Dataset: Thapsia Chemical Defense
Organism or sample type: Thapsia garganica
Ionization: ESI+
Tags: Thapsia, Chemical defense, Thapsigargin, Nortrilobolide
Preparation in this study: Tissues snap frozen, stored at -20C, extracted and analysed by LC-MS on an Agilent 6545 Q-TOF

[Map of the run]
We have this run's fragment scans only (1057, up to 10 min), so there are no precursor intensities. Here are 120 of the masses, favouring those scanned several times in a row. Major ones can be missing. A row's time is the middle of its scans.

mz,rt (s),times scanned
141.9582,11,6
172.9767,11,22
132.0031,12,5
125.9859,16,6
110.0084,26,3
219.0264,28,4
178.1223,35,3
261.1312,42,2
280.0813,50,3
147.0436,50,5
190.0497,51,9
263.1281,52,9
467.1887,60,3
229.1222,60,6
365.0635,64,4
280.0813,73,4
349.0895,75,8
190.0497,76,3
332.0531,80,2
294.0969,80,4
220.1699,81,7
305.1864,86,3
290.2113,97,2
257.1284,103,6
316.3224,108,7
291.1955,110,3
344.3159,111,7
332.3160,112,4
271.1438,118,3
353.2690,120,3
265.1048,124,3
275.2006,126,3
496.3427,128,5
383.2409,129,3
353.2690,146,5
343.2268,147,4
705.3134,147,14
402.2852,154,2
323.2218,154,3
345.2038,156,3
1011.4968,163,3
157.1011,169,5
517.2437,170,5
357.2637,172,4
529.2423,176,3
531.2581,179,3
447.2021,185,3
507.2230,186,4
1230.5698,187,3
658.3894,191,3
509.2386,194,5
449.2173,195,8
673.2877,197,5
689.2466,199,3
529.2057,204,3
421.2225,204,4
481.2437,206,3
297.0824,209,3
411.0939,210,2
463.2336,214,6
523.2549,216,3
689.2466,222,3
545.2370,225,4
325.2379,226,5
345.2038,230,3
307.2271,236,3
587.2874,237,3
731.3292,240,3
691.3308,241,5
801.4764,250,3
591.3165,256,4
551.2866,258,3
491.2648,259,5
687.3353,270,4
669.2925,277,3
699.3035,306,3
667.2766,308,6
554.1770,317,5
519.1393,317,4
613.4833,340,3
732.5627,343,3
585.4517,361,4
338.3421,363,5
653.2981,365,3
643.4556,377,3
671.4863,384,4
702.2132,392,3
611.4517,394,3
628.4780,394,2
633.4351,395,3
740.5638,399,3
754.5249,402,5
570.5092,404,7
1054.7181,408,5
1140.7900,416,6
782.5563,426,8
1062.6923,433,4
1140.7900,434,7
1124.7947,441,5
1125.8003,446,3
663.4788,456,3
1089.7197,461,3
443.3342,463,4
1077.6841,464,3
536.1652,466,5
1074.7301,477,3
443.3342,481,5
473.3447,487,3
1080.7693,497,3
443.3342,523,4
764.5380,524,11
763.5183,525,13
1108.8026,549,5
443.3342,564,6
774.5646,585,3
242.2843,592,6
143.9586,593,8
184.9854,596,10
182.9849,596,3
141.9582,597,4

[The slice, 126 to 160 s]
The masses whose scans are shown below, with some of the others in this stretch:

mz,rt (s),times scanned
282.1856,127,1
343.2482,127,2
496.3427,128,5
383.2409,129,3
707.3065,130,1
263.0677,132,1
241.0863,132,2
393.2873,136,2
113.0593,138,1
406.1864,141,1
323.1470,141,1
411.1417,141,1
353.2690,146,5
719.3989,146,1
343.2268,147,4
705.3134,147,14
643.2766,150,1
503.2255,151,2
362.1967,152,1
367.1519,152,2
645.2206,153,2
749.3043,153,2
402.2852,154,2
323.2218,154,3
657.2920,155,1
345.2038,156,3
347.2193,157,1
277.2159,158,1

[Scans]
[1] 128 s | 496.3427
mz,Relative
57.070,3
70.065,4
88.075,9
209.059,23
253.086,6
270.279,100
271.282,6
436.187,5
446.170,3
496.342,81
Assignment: Ion C31H46NO4+, likely [M+H]+ of C31H45NO4; structure open. A better scan would help confirm this. (p = 0.78).
Fragment ions:
70.065 C4H8N+
88.075 C4H10NO+
209.059 C14H9O2+
253.086 C16H13O3+
270.279 C17H36NO+
496.342 C31H46NO4+ (precursor)

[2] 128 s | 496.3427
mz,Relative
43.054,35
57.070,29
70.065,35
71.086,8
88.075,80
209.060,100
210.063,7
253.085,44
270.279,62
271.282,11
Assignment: Ion C31H46NO4+, likely [M+H]+ of C31H45NO4; structure open. (p = 0.81).
Fragment ions:
43.054 C3H7+
57.070 C4H9+
70.065 C4H8N+
71.086 C5H11+
88.075 C4H10NO+
209.060 C14H9O2+
253.085 C16H13O3+
270.279 C17H36NO+

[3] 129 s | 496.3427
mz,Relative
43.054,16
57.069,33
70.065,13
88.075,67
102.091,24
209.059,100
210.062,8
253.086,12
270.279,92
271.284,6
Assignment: Ion C31H46NO4+, likely [M+H]+ of C31H45NO4; structure open. (p = 0.81).
Fragment ions:
43.054 C3H7+
57.069 C4H9+
70.065 C4H8N+
88.075 C4H10NO+
102.091 C5H12NO+
209.059 C14H9O2+
253.086 C16H13O3+
270.279 C17H36NO+

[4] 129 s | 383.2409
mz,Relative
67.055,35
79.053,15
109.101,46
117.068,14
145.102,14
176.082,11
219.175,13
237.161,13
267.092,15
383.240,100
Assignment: A weak lead: MG 16:1;O2, C19H36O6, [M+Na]+. Another ion of the same compound would help confirm this. (p = 0.55).
Fragment ions:
67.055 C5H7+
79.053 C6H7+
109.101 C8H13+
117.068 C9H9+
145.102 C11H13+
176.082 C11H12O2+•
383.240 C19H36NaO6+ (precursor)

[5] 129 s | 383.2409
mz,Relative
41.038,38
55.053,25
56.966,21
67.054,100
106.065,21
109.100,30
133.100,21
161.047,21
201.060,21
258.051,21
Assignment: Small ions: 133.100 C10H13+, 106.065 C7H8N+, 67.054 C5H7+, 55.053 C4H7+, 41.038 C3H5+. No formula scored well. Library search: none.

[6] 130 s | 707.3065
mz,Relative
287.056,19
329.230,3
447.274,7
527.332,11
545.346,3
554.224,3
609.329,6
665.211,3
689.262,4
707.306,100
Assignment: Losses from the precursor: H3PO4 to 609.329. No formula scored well. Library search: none.

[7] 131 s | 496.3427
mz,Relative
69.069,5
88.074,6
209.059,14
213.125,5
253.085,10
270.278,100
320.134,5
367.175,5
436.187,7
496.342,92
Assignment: Ion C31H46NO4+, likely [M+H]+ of C31H45NO4; structure open. A better scan would help confirm this. (p = 0.78).
Fragment ions:
69.069 C5H9+
88.074 C4H10NO+
209.059 C14H9O2+
253.085 C16H13O3+
270.278 C17H36NO+
496.342 C31H46NO4+ (precursor)

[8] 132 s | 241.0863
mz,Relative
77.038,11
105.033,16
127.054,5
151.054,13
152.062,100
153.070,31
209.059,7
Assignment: Putatively Methyl 2-benzoylbenzoate (C15H12O3, [M+H]+): COC(=O)c1ccccc1C(=O)c1ccccc1.
Fragment ions:
77.038 C6H5+ phenyl
105.033 C7H5O+ benzoyl
127.054 C10H7+
151.054 C12H7+ loss of C3H6O3
152.062 C12H8+•
153.070 C12H9+ loss of C3H4O3
209.059 C14H9O2+ loss of CH4O

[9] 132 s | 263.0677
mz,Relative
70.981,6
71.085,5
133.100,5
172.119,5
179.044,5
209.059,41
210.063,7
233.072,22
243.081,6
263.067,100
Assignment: Elutes with scan 8, and together they fit one molecule, C15H12O3, as [M+H]+ there and [M+Na]+ here. The ion is then C15H12NaO3+.

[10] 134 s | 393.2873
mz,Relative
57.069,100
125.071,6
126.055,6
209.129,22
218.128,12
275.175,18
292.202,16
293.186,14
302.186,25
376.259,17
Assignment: [M+NH4]+ of C21H33N3O3, probably CC(C)(C)C(=O)Nc1cc(NC(=O)C(C)(C)C)cc(NC(=O)C(C)(C)C)c1. (p = 0.71).
Ranked candidates for C21H33N3O3 [M+NH4]+:
CC(C)(C)C(=O)Nc1cc(NC(=O)C(C)(C)C)cc(NC(=O)C(C)(C)C)c1: 71%
CC(C)(C)C(=O)Nc1cccc(NC(=O)C(C)(C)C)c1NC(=O)C(C)(C)C: 4%
other: 25%
Fragment ions:
57.069 C4H9+ (piece *C(C)(C)C)
125.071 C6H9N2O+
126.055 C6H8NO2+
209.129 C11H17N2O2+
218.128 C12H16N3O+
275.175 C16H23N2O2+ (piece *c1cc(NC(=O)C(C)(C)C)cc(NC(=O)C(C)(C)C)c1)
292.202 C16H26N3O2+ (piece *Nc1cc(NC(=O)C(C)(C)C)cc(NC(=O)C(C)(C)C)c1)
293.186 C16H25N2O3+
302.186 C19H26O3+•
376.259 C21H34N3O3+ loss of NH3

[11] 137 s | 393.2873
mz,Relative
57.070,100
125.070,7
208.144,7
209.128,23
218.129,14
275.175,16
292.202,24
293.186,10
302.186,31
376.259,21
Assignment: [M+NH4]+ of C21H33N3O3, probably CC(C)(C)C(=O)Nc1cc(NC(=O)C(C)(C)C)cc(NC(=O)C(C)(C)C)c1. (p = 0.71).
Ranked candidates for C21H33N3O3 [M+NH4]+:
CC(C)(C)C(=O)Nc1cc(NC(=O)C(C)(C)C)cc(NC(=O)C(C)(C)C)c1: 71%
CC(C)(C)C(=O)Nc1cccc(NC(=O)C(C)(C)C)c1NC(=O)C(C)(C)C: 4%
other: 25%
Fragment ions:
57.070 C4H9+ (piece *C(C)(C)C)
125.070 C6H9N2O+
208.144 C11H18N3O+
209.128 C11H17N2O2+
218.129 C12H16N3O+
275.175 C16H23N2O2+ (piece *c1cc(NC(=O)C(C)(C)C)cc(NC(=O)C(C)(C)C)c1)
292.202 C16H26N3O2+ (piece *Nc1cc(NC(=O)C(C)(C)C)cc(NC(=O)C(C)(C)C)c1)
293.186 C16H25N2O3+
302.186 C19H26O3+•
376.259 C21H34N3O3+ loss of NH3

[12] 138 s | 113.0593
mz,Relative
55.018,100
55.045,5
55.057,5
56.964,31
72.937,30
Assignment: Best ion formula, uncertain: C6H9O2+. (p = 0.60).
Fragment ions:
55.018 C3H3O+ loss of C3H6O

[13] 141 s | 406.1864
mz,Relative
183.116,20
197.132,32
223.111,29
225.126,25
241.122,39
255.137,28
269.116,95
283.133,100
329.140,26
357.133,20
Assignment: Probably not a sample metabolite as such: calcium adduct ion, CaC17H34O8+. (p = 0.86)

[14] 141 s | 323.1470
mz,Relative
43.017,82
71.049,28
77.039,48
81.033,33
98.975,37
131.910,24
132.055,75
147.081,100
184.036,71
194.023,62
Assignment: Best ion formula, uncertain: C15H24NaO6+. A better scan would help confirm this. (p = 0.72).
Ranked candidates for C15H24O6 [M+Na]+:
2-[2-(2-prop-2-enoyloxypropoxy)propoxy]propyl prop-2-enoate, C=CC(=O)OCC(C)OCC(C)OCC(C)OC(=O)C=C: 29%
C=CC(=O)OCCOCC(C)(C)COCCOC(=O)C=C: 3%
other: 68%
Fragment ions:
43.017 C2H3O+
71.049 C4H7O+
77.039 C6H5+
81.033 C5H5O+
147.081 C10H11O+
184.036 C8H8O5+•

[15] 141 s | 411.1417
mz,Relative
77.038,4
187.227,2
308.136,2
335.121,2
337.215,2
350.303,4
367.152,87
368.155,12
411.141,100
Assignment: Best ion formula, uncertain: C21H24NaO7+. A better scan would help confirm this. (p = 0.72).
Ranked candidates for C21H24O7 [M+Na]+:
Suksdorfin, CC(=O)OC1C(OC(=O)CC(C)C)c2c(ccc3ccc(=O)oc23)OC1(C)C: 7%
CCC(C)C(=O)OC1C(OC(C)=O)c2c(ccc3ccc(=O)oc23)OC1(C)C: 3%
other: 90%
Fragment ions:
77.038 C6H5+
367.152 C20H24NaO5+ loss of CO2
411.141 C21H24NaO7+ (precursor)

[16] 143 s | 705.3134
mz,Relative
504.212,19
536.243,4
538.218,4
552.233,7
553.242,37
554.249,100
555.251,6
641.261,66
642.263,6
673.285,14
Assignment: Losses from the precursor: CH4O to 673.285. Tentative formulas, best first: C38H49N4O5S2+ 0.20. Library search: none.

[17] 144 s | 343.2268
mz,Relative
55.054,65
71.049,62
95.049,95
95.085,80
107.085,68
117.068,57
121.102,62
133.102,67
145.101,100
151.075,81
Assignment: The ion is C22H31O3+. (p = 1.00).
Ranked candidates:
Iloprost, CC#CCC(C)C(O)C=CC1C(O)CC2CC(=CCCCC(=O)O)CC21 as [M+H-H2O]+: 27%
C=C1CC2C(CCC3(C)C2CCC3(C)O)C2(C)CC(=CO)C(=O)C=C12 as [M+H]+: 14%
C=C1CC2(C)C(CCC2(C)O)C2CCC3=CC(=O)C(=CO)CC3(C)C12 as [M+H]+: 12%
2alpha-Methylpregn-4-ene-3,11,20-trione, CC(=O)C1CCC2C3CCC4=CC(=O)C(C)CC4(C)C3C(=O)CC12C as [M+H]+: 3%
other: 44%
Fragment ions:
55.054 C4H7+
71.049 C4H7O+
95.049 C6H7O+
95.085 C7H11+
107.085 C8H11+
117.068 C9H9+
133.102 C10H13+
145.101 C11H13+
151.075 C9H11O2+

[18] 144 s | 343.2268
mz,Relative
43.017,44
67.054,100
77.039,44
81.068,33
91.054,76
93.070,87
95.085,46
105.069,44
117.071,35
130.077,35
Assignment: Ion C22H31O3+, likely [M+H]+ of C22H30O3; structure open. (p = 0.84).
Ranked candidates for C22H30O3 [M+H]+:
CC1CC2=CC(=O)CCC2C2CCC3(C)C(CCC34CCC(=O)O4)C12: 8%
C=C1CC2C(CCC3(C)C2CCC3(O)C(C)=O)C2(C)CCC(=O)C=C12: 6%
Trimegestone, CC(O)C(=O)C1(C)CCC2C3CCC4=CC(=O)CCC4=C3CCC21C: 5%
danazol-m, C#CC1(O)CCC2C3CCC4=CC(=O)C(CO)CC4(C)C3CCC21C: 3%
other: 78%
Fragment ions:
43.017 C2H3O+
67.054 C5H7+
77.039 C6H5+
91.054 C7H7+
93.070 C7H9+
95.085 C7H11+
105.069 C8H9+
130.077 C10H10+•

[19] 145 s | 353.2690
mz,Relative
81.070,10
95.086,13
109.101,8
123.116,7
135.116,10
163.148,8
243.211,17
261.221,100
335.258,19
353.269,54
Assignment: A weak lead: MG 18:3, C21H36O4, [M+H]+. (p = 0.52).
Fragment ions:
81.070 C6H9+
95.086 C7H11+
109.101 C8H13+
123.116 C9H15+
135.116 C10H15+
163.148 C12H19+
243.211 C18H27+
261.221 C18H29O+ loss of C3H8O3
335.258 C21H35O3+ loss of H2O
353.269 C21H37O4+ (precursor)

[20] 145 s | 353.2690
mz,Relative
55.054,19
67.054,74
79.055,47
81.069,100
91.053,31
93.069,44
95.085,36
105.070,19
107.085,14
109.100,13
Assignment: Probably MG 18:3, C21H36O4, as [M+H]+. (p = 0.78).
Fragment ions:
55.054 C4H7+
67.054 C5H7+
79.055 C6H7+
81.069 C6H9+
91.053 C7H7+
93.069 C7H9+
95.085 C7H11+
105.070 C8H9+
107.085 C8H11+
109.100 C8H13+

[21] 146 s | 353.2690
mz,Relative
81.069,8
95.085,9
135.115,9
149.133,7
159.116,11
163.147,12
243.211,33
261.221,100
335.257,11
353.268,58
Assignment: Ion C21H37O4+, likely [M+H]+ of C21H36O4; structure open. (p = 0.88).
Fragment ions:
81.069 C6H9+
95.085 C7H11+
149.133 C11H17+
159.116 C12H15+
163.147 C12H19+
243.211 C18H27+
261.221 C18H29O+ loss of C3H8O3
335.257 C21H35O3+ loss of H2O
353.268 C21H37O4+ (precursor)

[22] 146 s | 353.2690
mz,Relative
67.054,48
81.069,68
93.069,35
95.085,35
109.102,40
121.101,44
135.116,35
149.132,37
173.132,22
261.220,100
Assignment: A weak lead: MG 18:3, C21H36O4, [M+H]+. (p = 0.56).
Fragment ions:
67.054 C5H7+
81.069 C6H9+
93.069 C7H9+
95.085 C7H11+
109.102 C8H13+
121.101 C9H13+
135.116 C10H15+
149.132 C11H17+
173.132 C13H17+
261.220 C18H29O+ loss of C3H8O3

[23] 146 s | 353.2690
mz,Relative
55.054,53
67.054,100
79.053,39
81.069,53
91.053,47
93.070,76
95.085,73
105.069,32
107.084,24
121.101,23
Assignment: Probably MG 18:3, C21H36O4, as [M+H]+. (p = 0.77).
Fragment ions:
55.054 C4H7+
67.054 C5H7+
79.053 C6H7+
81.069 C6H9+
91.053 C7H7+
93.070 C7H9+
95.085 C7H11+
105.069 C8H9+
107.084 C8H11+
121.101 C9H13+

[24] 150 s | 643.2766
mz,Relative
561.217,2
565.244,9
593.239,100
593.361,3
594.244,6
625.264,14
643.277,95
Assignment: Ion C35H39N4O8+, likely [M+H]+ of C35H38N4O8; structure open. (p = 0.94).
Fragment ions:
565.244 C33H33N4O5+ loss of C2H6O3
593.239 C34H33N4O6+
625.264 C35H37N4O7+ loss of H2O
643.277 C35H39N4O8+ (precursor)

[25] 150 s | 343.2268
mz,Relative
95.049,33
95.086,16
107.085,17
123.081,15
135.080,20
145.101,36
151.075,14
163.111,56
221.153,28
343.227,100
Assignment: The ion is C22H31O3+. A better scan would help confirm this. (p = 0.98).
Fragment ions:
95.049 C6H7O+
95.086 C7H11+
107.085 C8H11+
123.081 C8H11O+
135.080 C9H11O+
145.101 C11H13+
151.075 C9H11O2+
163.111 C11H15O+
221.153 C14H21O2+
343.227 C22H31O3+ (precursor)

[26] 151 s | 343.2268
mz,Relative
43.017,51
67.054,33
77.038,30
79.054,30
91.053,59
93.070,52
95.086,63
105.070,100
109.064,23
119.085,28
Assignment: Ion C22H31O3+, likely [M+H]+ of C22H30O3; structure open. (p = 0.85).
Ranked candidates for C22H30O3 [M+H]+:
megestrol, CC(=O)C1(O)CCC2C3C=C(C)C4=CC(=O)CCC4(C)C3CCC21C: 34%
6alpha-Methylpregn-4-ene-3,11,20-trione, CC(=O)C1CCC2C3CC(C)C4=CC(=O)CCC4(C)C3C(=O)CC12C: 16%
CC(=O)C1(O)CCC2C3CCC4=CC(=O)C5CC5C4(C)C3CCC21C: 7%
CC(=O)C1(O)C(C)CC2C3CCC4=CC(=O)CCC4(C)C3=CCC21C: 6%
CC(=O)C1C(C)CC2C3CCC4=CC(=O)CCC4(C)C34OC4CC21C (in silico): 3%
other: 34%
Fragment ions:
43.017 C2H3O+
67.054 C5H7+
77.038 C6H5+
79.054 C6H7+
91.053 C7H7+
93.070 C7H9+
95.086 C7H11+
105.070 C8H9+
109.064 C7H9O+
119.085 C9H11+

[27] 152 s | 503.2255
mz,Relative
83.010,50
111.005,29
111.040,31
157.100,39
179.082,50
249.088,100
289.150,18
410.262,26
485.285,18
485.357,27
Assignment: Best ion formula, uncertain: C25H36NaO9+. Another ion of the same compound would help confirm this. (p = 0.70).
Fragment ions:
83.010 C2H4NaO2+
111.005 C3H4NaO3+
157.100 C12H13+
249.088 C15H14NaO2+

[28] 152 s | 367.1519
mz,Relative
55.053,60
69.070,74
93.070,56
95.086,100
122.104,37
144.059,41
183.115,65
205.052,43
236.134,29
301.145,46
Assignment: Best ion formula, uncertain: C20H24NaO5+. A better scan would help confirm this. (p = 0.80).
Fragment ions:
55.053 C4H7+
69.070 C5H9+
93.070 C7H9+
95.086 C7H11+
183.115 C14H15+
301.145 C18H21O4+ loss of C2H3NaO

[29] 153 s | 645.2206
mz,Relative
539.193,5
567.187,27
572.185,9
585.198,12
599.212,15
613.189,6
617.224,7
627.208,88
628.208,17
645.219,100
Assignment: Losses from the precursor: H2O to 627.208, CH2O2 to 599.212, C2H4O2 to 585.198. Tentative formulas, best first: C33H33N4O10+ 0.16. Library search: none.

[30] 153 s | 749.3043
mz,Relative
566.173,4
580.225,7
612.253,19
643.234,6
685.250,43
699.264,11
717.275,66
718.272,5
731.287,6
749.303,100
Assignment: Best ion formula, uncertain: C38H45N4O12+. (p = 0.59).
Ranked candidates for C38H44N4O12 [M+H]+:
COC(=O)CCC1=C(C)C2=NC1C=C1N=C(C=C3NC(=CC4=NC(=C2)C(=O)C4(C)CC(=O)OC)C(=O)C3(C)CC(=O)OC)C(C)(O)C1(O)CCC(=O)OC: 15%
COC(=O)CCc1c(C)c2cc3[nH]c(cc4nc(cc5nc(cc1[nH]2)C(O)(CCC(=O)OC)C5(C)O)C(=O)C4(C)CC(=O)OC)C(=O)C3(C)CC(=O)OC: 7%
other: 78%
Fragment ions:
566.173 C28H28N3O10+
580.225 C30H34N3O9+
612.253 C31H38N3O10+
685.250 C36H37N4O10+
699.264 C37H39N4O10+
717.275 C37H41N4O11+ loss of CH4O
731.287 C38H43N4O11+ loss of H2O
749.303 C38H45N4O12+ (precursor)

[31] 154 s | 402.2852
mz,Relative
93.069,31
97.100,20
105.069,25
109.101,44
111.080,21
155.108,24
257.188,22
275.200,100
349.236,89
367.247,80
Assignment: Best ion formula, uncertain: C21H40NO6+. (p = 0.83).
Fragment ions:
93.069 C7H9+
97.100 C7H13+
105.069 C8H9+
109.101 C8H13+
111.080 C7H11O+
257.188 C18H25O+
275.200 C18H27O2+
349.236 C21H33O4+ loss of 2 H2O + NH3
367.247 C21H35O5+ loss of H2O + NH3

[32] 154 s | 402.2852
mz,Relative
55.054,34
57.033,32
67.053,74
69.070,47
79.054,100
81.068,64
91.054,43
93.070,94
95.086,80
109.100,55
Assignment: Best ion formula, uncertain: C21H40NO6+. (p = 0.80).
Fragment ions:
55.054 C4H7+
57.033 C3H5O+
67.053 C5H7+
69.070 C5H9+
79.054 C6H7+
91.054 C7H7+
93.070 C7H9+
95.086 C7H11+
109.100 C8H13+

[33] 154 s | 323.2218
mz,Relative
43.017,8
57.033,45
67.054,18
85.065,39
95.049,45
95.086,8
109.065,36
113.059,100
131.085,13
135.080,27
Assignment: A weak lead: FA 18:4;O2 methyl ester, C19H30O4, [M+H]+. (p = 0.53).
Fragment ions:
43.017 C2H3O+
57.033 C3H5O+
67.054 C5H7+
85.065 C5H9O+
95.049 C6H7O+
95.086 C7H11+
109.065 C7H9O+
113.059 C6H9O2+
131.085 C10H11+
135.080 C9H11O+

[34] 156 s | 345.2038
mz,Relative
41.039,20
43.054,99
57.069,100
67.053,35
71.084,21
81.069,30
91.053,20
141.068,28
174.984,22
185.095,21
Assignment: Elutes with scan 33, and the two masses fit one molecule, C19H30O4, as [M+H]+ there and [M+Na]+ here. The ion is then C19H30NaO4+.
Fragment ions:
41.039 C3H5+
43.054 C3H7+
57.069 C4H9+
67.053 C5H7+
81.069 C6H9+
141.068 C11H9+

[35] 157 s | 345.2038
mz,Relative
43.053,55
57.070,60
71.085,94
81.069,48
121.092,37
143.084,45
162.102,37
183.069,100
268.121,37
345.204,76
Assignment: Appears at about the same time as scan 33, and together they fit one molecule, C19H30O4, as [M+H]+ there and [M+Na]+ here. Without that clue: Small ions: 71.085 C5H11+, 57.070 C4H9+, 43.053 C3H7+. No formula scored well. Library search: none.

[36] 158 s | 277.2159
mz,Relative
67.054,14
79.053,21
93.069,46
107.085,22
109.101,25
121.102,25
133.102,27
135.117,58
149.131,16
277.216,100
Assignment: The ion is C18H29O2+. (p = 1.00).
Fragment ions:
67.054 C5H7+
79.053 C6H7+
93.069 C7H9+
107.085 C8H11+
109.101 C8H13+
121.102 C9H13+
133.102 C10H13+
135.117 C10H15+
149.131 C11H17+
277.216 C18H29O2+ (precursor)

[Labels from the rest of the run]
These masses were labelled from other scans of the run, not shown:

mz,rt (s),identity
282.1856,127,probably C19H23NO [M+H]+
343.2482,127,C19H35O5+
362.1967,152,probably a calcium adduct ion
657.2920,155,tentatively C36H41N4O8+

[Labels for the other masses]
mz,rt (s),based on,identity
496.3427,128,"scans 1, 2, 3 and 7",probably C31H45NO4 [M+H]+
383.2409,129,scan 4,"tentatively MG 16:1;O2, C19H36O6 [M+Na]+"
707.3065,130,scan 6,no label
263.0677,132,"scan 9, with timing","probably [M+Na]+ of the molecule that gives 241.0863 (putatively Methyl 2-benzoylbenzoate), usually a lab contaminant"
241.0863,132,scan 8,"putatively Methyl 2-benzoylbenzoate, C15H12O3 [M+H]+, usually a lab contaminant"
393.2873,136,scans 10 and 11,"likely CC(C)(C)C(=O)Nc1cc(NC(=O)C(C)(C)C)cc(NC(=O)C(C)(C)C)c1, C21H33N3O3 [M+NH4]+, usually a lab contaminant"
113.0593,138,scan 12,tentatively C6H9O2+
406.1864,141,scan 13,probably a calcium adduct ion
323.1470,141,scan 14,tentatively C15H24NaO6+
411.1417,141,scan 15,tentatively C21H24NaO7+
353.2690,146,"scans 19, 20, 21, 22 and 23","likely MG 18:3, C21H36O4 [M+H]+"
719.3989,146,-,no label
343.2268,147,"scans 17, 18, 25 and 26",probably C22H30O3 [M+H]+
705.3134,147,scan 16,no label
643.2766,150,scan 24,probably C35H38N4O8 [M+H]+
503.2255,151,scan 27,tentatively C25H36NaO9+
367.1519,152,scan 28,tentatively C20H24NaO5+
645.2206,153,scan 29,no label
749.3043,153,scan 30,tentatively C38H45N4O12+
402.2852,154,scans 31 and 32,tentatively C21H40NO6+
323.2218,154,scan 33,"tentatively FA 18:4;O2 methyl ester, C19H30O4 [M+H]+"
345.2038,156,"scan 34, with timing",probably [M+Na]+ of the molecule that gives 323.2218 (tentatively FA 18:4;O2 methyl ester)
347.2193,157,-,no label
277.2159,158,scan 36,C18H29O2+

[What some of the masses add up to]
- At 132 s, 2 masses probably come from one molecule, putatively Methyl 2-benzoylbenzoate (C15H12O3), usually a lab contaminant: 241.0863 [M+H]+ and 263.0677 [M+Na]+.
- At 154 s, 2 masses probably come from one molecule, tentatively FA 18:4;O2 methyl ester (C19H30O4): 323.2218 [M+H]+ and 345.2038 [M+Na]+.